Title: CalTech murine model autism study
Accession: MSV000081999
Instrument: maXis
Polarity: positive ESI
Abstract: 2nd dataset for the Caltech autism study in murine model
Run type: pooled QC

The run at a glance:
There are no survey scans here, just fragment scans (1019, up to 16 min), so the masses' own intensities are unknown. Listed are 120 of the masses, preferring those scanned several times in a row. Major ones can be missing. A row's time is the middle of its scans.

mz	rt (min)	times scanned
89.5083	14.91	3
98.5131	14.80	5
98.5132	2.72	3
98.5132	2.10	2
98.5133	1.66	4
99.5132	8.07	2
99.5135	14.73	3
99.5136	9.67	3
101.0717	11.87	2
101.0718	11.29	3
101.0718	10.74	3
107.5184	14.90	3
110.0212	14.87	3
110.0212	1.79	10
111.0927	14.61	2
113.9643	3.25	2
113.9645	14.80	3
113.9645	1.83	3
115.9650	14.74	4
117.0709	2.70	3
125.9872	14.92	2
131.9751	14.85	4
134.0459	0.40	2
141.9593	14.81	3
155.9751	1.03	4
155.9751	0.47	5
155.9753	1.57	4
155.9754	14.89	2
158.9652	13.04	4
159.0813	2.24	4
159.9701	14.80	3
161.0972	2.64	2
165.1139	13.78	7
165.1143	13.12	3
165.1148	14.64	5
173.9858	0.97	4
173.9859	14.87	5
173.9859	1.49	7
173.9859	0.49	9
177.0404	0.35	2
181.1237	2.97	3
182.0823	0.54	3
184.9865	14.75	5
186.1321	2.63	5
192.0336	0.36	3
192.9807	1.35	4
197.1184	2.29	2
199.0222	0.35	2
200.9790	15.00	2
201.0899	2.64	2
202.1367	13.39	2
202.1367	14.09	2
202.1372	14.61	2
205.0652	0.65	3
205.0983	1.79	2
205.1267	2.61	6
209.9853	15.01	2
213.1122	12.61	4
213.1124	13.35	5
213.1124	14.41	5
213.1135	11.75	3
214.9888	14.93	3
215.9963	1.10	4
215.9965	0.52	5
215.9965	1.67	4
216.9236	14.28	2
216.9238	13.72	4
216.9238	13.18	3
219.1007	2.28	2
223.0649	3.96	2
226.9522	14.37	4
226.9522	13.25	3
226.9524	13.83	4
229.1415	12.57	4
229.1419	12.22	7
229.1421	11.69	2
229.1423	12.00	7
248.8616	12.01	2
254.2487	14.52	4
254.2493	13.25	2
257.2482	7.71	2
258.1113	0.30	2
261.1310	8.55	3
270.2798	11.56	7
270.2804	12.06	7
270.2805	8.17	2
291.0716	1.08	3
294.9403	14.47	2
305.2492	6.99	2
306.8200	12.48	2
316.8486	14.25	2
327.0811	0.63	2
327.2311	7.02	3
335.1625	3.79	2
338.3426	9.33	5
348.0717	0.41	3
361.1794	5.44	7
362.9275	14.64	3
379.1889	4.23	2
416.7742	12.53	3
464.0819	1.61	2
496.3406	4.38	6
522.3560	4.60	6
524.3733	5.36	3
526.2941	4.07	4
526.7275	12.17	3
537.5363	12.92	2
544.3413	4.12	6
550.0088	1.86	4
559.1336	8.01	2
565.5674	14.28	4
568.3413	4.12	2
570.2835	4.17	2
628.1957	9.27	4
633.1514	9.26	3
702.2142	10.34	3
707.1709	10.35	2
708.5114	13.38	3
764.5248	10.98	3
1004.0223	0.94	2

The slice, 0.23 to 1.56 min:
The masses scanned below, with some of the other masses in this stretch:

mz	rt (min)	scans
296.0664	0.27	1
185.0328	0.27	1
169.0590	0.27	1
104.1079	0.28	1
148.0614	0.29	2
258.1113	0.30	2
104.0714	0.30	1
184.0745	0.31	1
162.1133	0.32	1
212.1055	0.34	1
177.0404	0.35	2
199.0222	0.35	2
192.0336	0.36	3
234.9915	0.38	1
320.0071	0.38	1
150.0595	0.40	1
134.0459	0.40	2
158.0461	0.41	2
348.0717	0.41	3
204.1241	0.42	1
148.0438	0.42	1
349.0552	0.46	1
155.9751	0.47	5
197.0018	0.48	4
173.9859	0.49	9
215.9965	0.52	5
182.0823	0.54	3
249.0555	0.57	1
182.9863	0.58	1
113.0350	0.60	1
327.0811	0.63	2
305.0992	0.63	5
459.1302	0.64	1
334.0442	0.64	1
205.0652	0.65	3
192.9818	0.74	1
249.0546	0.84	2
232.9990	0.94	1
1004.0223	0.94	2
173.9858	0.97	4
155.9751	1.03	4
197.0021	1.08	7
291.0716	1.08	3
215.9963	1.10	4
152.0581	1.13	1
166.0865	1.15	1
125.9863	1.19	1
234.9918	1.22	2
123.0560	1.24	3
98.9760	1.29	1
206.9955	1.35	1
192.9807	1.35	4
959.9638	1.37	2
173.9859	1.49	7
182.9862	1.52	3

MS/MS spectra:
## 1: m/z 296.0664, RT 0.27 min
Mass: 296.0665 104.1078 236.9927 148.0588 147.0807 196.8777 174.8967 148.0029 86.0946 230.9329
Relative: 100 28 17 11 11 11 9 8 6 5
Composition C8H20KNO6P+; not identified further. A better scan would help confirm this.

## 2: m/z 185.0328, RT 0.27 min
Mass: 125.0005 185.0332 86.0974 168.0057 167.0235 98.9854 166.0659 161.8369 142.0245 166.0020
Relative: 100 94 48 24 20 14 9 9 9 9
Ion formula probably C5H10KN2O3+. Another ion of the same compound would help confirm this. Estimated probability 0.53.
Peaks: 185.0332 precursor; 168.0057 C5H7KNO3+ (loss of NH3); 125.0005 C4H6KO2+ (loss of CH4N2O); 98.9854 C2H4KO2+ (loss of C3H6N2O)

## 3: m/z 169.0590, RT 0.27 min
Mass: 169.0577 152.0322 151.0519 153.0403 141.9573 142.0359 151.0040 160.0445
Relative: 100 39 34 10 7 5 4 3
[M+Na]+ of C5H10N2O3; best candidate, uncertain: Glutamine, NC(=O)CCC(N)C(=O)O. Estimated probability 0.61.
Peaks: 169.0577 precursor; 152.0322 C5H7NNaO3+ (loss of NH3)
Ranked candidates for C5H10N2O3 [M+Na]+: 61% Glutamine, NC(=O)CCC(N)C(=O)O; 39% other

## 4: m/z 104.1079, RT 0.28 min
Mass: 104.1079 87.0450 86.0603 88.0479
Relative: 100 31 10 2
Ion formula probably C5H14NO+.

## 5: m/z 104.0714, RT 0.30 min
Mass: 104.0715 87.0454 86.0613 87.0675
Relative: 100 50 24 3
Composition C4H10NO2+; not identified further. A better scan would help confirm this.

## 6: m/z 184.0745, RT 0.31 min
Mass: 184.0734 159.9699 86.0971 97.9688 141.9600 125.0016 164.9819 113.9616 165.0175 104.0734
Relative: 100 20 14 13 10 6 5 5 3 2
Composition C5H15NO4P+; not identified further. A better scan would help confirm this.

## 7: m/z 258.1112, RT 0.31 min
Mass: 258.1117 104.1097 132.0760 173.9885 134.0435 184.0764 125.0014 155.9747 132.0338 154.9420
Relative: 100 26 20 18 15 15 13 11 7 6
Ion formula probably C8H21NO6P+.

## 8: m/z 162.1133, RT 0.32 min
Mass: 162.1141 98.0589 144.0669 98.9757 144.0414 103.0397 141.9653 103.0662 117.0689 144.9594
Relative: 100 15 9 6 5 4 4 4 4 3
Mass differences fit C3H9N to 103.0397.

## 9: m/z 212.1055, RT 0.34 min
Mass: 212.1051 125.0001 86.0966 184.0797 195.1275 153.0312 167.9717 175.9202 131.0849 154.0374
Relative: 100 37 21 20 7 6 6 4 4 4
C7H19NO4P+; most likely C7H19NO4P as [M]+. No structure assigned. Estimated probability 0.74.
Peaks: 212.1051 precursor; 153.0312 C4H10O4P+ (loss of C3H9N); 125.0001 C2H6O4P+ (loss of C5H13N); 86.0966 C5H12N+
Ranked candidates for C7H19NO4P [M]+: 44% 2-[ethoxy(hydroxy)phosphoryl]oxyethyl-trimethylazanium, CCOP(=O)(O)OCC[N+](C)(C)C; 56% other

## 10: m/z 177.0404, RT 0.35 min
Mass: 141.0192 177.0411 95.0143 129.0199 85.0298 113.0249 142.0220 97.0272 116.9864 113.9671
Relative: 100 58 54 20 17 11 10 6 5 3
[M+H]+ of Ascorbic acid (C6H8O6); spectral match. OC1=C(O)C(=O)OC1C(O)CO. Belongs to Organoheterocyclic compounds / Dihydrofurans.
Peaks: 177.0411 precursor; 141.0192 C6H5O4+ (loss of 2 H2O); 97.0272 C5H5O2+ (loss of CH4O4)

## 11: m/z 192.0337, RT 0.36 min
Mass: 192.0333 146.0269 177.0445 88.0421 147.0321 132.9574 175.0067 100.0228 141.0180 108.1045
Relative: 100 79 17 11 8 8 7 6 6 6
C6H10NO4S+; most likely C6H9NO4S as [M+H]+. No structure assigned. A better scan would help confirm this. Estimated probability 0.75.
Peaks: 192.0333 precursor; 175.0067 C6H7O4S+ (loss of NH3); 146.0269 C5H8NO2S+ (loss of CH2O2); 141.0180 C6H5O4+

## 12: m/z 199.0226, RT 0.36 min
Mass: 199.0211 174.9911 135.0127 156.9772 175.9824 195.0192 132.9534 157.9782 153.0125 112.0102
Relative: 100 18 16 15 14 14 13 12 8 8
Comes out with scan 10, and the two masses fit one molecule, C6H8O6, as [M+H]+ there and [M+Na]+ here. The ion is then C6H8NaO6+.

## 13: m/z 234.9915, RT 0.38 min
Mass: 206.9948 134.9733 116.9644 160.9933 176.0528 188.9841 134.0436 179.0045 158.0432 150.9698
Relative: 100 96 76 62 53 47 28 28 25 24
Unknown.

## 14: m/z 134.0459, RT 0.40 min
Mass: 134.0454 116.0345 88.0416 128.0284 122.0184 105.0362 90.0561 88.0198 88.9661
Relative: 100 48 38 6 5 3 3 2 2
Ion formula probably C4H8NO4+. A better scan would help confirm this. Estimated probability 0.63.
Peaks: 134.0454 precursor; 116.0345 C4H6NO3+ (loss of H2O); 90.0561 C3H8NO2+ (loss of CO2)
Ranked candidates for C4H7NO4 [M+H]+: 27% Aspartic acid, NC(CC(=O)O)C(=O)O; 6% Iminodiacetic acid, O=C(O)CNCC(=O)O; 67% other

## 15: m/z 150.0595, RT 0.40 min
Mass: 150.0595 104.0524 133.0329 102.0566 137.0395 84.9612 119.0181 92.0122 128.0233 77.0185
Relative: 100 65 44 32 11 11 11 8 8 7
Ion formula probably C5H12NO2S+. A better scan would help confirm this.

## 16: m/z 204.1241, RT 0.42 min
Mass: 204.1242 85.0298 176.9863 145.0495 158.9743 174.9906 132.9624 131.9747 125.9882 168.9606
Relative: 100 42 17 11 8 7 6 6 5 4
Ion formula probably C9H18NO4+.

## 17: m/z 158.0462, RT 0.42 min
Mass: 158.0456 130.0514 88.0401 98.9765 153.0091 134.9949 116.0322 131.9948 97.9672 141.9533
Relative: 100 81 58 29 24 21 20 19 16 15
Mass differences fit CO to 130.0514.

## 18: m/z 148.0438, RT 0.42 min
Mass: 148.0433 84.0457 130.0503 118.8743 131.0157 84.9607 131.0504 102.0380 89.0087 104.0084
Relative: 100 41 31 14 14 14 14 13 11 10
Composition C5H10NO2S+; not identified further. A better scan would help confirm this.

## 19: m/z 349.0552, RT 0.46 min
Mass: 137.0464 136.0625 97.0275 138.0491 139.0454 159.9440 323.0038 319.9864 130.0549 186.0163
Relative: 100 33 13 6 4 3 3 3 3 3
[M+H]+ of C10H13N4O8P; best candidate, uncertain: Inosine-5'-monophosphate, O=c1nc[nH]c2c1ncn2C1OC(COP(=O)(O)O)C(O)C1O. Estimated probability 0.65. Class: Purine nucleotides.
Peaks: 97.0275 C5H5O2+
Ranked candidates for C10H13N4O8P [M+H]+: 65% Inosine-5'-monophosphate, O=c1nc[nH]c2c1ncn2C1OC(COP(=O)(O)O)C(O)C1O; 35% other

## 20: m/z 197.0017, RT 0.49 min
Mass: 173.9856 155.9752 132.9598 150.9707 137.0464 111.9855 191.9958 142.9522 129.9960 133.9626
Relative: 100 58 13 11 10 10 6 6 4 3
Reads as inorganic or metal-containing ion. Estimated probability 0.80.

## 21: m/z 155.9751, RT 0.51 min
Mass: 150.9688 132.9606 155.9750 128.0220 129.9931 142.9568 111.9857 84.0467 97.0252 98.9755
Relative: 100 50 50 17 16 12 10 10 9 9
Reads as inorganic or metal-containing ion. Estimated probability 0.80.

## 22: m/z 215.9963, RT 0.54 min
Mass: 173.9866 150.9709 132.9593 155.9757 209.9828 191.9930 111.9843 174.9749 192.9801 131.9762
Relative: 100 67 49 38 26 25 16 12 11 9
Reads as inorganic or metal-containing ion. Estimated probability 0.80.

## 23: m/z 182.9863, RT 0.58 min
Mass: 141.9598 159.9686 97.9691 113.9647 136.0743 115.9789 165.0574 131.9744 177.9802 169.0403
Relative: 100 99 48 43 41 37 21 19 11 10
Reads as inorganic or metal-containing ion. Estimated probability 0.80.

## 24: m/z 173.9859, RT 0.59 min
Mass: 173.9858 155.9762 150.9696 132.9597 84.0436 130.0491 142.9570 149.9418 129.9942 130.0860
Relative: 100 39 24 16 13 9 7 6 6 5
Reads as inorganic or metal-containing ion. Estimated probability 0.80.

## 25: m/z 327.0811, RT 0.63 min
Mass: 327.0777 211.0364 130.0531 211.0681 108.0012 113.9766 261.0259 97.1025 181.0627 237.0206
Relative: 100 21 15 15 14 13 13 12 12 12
Ion formula probably C11H16N2NaO8+. A better scan would help confirm this.

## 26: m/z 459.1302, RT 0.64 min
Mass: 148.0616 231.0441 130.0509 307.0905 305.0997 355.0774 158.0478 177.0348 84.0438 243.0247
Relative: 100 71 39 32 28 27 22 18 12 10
Reads as metal adduct ion. Estimated probability 0.52.

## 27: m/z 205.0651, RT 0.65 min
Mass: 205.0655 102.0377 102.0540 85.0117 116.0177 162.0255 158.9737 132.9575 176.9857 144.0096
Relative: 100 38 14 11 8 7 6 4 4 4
C7H13N2O3S+; most likely C7H12N2O3S as [M+H]+. No structure assigned. Estimated probability 0.79. Class: Carboxylic acids and derivatives. A better scan would help confirm this.
Peaks: 205.0655 precursor; 102.0540 C4H8NO2+; 102.0377 C4H8NS+; 85.0117 C4H5S+
Ranked candidates for C7H12N2O3S [M+H]+: 29% 2-[(2-methyl-1,3-thiazolidine-4-carbonyl)amino]acetic acid, CC1NC(C(=O)NCC(=O)O)CS1; 71% other

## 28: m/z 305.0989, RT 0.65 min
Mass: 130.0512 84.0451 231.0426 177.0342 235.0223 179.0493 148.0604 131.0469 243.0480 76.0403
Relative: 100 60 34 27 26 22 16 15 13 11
C11H17N2O8+; most likely C11H16N2O8 as [M+H]+. No structure assigned. Estimated probability 0.88.
Peaks: 243.0480 C10H11O7+ (loss of CH6N2O); 148.0604 C5H10NO4+; 84.0451 C4H6NO+; 76.0403 C2H6NO2+
Ranked candidates for C11H16N2O8 [M+H]+: 13% spaglumic acid, CC(=O)NC(CC(=O)O)C(=O)NC(CCC(=O)O)C(=O)O; 8% CC(=O)NC(CC(=O)NC(CCC(=O)O)C(=O)O)C(=O)O; 79% other

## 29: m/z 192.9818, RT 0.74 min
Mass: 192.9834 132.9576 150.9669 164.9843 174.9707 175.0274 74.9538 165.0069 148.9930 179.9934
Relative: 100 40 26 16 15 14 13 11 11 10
Mass differences fit H2O to 174.9707, CO2 to 148.9930.

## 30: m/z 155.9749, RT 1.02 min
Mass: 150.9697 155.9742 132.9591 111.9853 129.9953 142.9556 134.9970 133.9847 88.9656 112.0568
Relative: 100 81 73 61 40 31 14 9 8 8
Reads as inorganic or metal-containing ion. Estimated probability 0.80.

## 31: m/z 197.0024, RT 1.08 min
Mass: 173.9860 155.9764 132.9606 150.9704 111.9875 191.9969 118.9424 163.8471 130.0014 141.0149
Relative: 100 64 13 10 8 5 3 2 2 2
Reads as inorganic or metal-containing ion. Estimated probability 0.80.

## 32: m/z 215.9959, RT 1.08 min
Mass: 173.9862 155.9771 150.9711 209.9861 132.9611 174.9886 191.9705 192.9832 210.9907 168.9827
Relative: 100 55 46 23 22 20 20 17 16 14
Reads as inorganic or metal-containing ion. Estimated probability 0.80.

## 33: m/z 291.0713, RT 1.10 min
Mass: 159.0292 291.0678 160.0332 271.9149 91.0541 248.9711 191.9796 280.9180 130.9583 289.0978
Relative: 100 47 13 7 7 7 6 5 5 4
Likely Inosine, O=c1nc[nH]c2c1ncn2C1OC(CO)C(O)C1O (C10H12N4O5, [M+Na]+). Estimated probability 0.83. Class: Purine nucleosides. Another ion of the same compound would help confirm this.
Peaks: 291.0678 precursor; 91.0541 C7H7+

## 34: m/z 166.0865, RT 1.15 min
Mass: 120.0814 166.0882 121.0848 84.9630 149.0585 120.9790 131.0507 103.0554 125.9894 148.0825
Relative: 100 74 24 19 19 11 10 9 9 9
Mass differences fit CH2O2 to 120.0814. Tentative formulas, best first: C9H12NO2+, score 0.75. Top candidate: [M+H]+ of C9H11NO2. Assuming C9H12NO2+: assigned ions: 149.0585 C9H9O2+, 120.0814 C8H10N+, 103.0554 C8H7+. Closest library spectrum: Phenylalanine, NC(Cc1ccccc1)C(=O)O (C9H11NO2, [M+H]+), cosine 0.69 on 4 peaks; too weak to name it.

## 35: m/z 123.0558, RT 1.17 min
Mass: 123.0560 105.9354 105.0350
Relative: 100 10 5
Ion formula probably C6H7N2O+. A better scan would help confirm this.

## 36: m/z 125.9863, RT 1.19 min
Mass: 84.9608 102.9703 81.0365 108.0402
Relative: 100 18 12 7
Probably not a sample metabolite as such: calcium adduct ion, CaC3H4NO2+. Estimated probability 0.65.

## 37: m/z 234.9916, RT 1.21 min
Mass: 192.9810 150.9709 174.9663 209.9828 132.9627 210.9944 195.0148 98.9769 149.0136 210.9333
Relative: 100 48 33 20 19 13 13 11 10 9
Ion formula probably C9H9Cl2O3+. Estimated probability 0.70.
Peaks: 192.9810 C7H7Cl2O2+ (loss of C2H2O); 150.9709 C5H5Cl2O+ (loss of C4H4O2); 98.9769 C2H5Cl2+

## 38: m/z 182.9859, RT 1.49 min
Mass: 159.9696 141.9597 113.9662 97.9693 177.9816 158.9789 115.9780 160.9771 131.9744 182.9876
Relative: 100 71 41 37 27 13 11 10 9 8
Reads as inorganic or metal-containing ion. Estimated probability 0.80.

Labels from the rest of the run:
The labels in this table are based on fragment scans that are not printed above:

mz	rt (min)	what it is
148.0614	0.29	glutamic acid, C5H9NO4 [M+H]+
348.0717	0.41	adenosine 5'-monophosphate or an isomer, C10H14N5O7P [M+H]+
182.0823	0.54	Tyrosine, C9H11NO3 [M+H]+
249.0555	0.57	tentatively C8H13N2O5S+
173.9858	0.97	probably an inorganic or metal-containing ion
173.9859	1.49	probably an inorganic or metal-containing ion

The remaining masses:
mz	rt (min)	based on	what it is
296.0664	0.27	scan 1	probably C8H20KNO6P+
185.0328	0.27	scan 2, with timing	probably [M+K]+ of the molecule that gives 169.0590 (tentatively Glutamine)
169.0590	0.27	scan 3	tentatively Glutamine, C5H10N2O3 [M+Na]+
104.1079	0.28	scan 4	tentatively C5H14NO+
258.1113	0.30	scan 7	tentatively C8H21NO6P+
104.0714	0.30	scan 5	probably C4H10NO2+
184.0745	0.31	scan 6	probably C5H15NO4P+
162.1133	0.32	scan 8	no label
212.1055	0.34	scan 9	probably C7H19NO4P [M]+
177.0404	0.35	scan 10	putatively Ascorbic acid, C6H8O6 [M+H]+
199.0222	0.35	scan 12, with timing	probably [M+Na]+ of the molecule that gives 177.0404 (putatively Ascorbic acid)
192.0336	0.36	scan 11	probably C6H9NO4S [M+H]+
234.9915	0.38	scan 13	no label
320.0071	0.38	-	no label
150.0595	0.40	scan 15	tentatively C5H12NO2S+
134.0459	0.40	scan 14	tentatively C4H8NO4+
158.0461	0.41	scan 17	no label
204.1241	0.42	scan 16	tentatively C9H18NO4+
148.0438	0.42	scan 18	probably C5H10NO2S+
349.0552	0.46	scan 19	tentatively Inosine-5'-monophosphate, C10H13N4O8P [M+H]+
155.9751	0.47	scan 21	probably an inorganic or metal-containing ion
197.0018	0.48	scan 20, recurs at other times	probably an inorganic or metal-containing ion (perhaps background, or a peak's tail)
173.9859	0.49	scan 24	probably an inorganic or metal-containing ion
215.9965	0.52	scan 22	probably an inorganic or metal-containing ion
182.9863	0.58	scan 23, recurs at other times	probably an inorganic or metal-containing ion (perhaps background, or a peak's tail)
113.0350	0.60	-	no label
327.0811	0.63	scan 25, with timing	probably [M+Na]+ of the molecule that gives 305.0992 (C11H16N2O8)
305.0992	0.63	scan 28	probably C11H16N2O8 [M+H]+
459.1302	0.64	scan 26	probably a metal adduct ion
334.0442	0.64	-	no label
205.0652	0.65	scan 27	probably C7H12N2O3S [M+H]+
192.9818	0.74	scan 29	no label
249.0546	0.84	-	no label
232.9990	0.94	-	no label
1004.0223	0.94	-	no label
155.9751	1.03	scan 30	probably an inorganic or metal-containing ion
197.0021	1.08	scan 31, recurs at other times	probably an inorganic or metal-containing ion (perhaps background, or a peak's tail)
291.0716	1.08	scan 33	likely Inosine, C10H12N4O5 [M+Na]+
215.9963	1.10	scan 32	probably an inorganic or metal-containing ion
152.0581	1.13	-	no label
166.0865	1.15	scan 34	no label
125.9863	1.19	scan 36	probably a calcium adduct ion
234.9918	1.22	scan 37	tentatively C9H9Cl2O3+
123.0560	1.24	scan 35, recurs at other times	tentatively C6H7N2O+ (perhaps background, or a peak's tail)
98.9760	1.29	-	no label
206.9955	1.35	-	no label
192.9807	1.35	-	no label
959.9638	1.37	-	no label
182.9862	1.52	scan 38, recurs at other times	probably an inorganic or metal-containing ion (perhaps background, or a peak's tail)

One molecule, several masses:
- At 0.27 min, 2 masses probably come from one molecule, tentatively Glutamine (C5H10N2O3): 169.0590 [M+Na]+ and 185.0328 [M+K]+.
- At 0.35 min, 2 masses probably come from one molecule, putatively Ascorbic acid (C6H8O6): 177.0404 [M+H]+ and 199.0222 [M+Na]+.
- At 0.63 min, 2 masses probably come from one molecule, C11H16N2O8: 305.0992 [M+H]+ and 327.0811 [M+Na]+.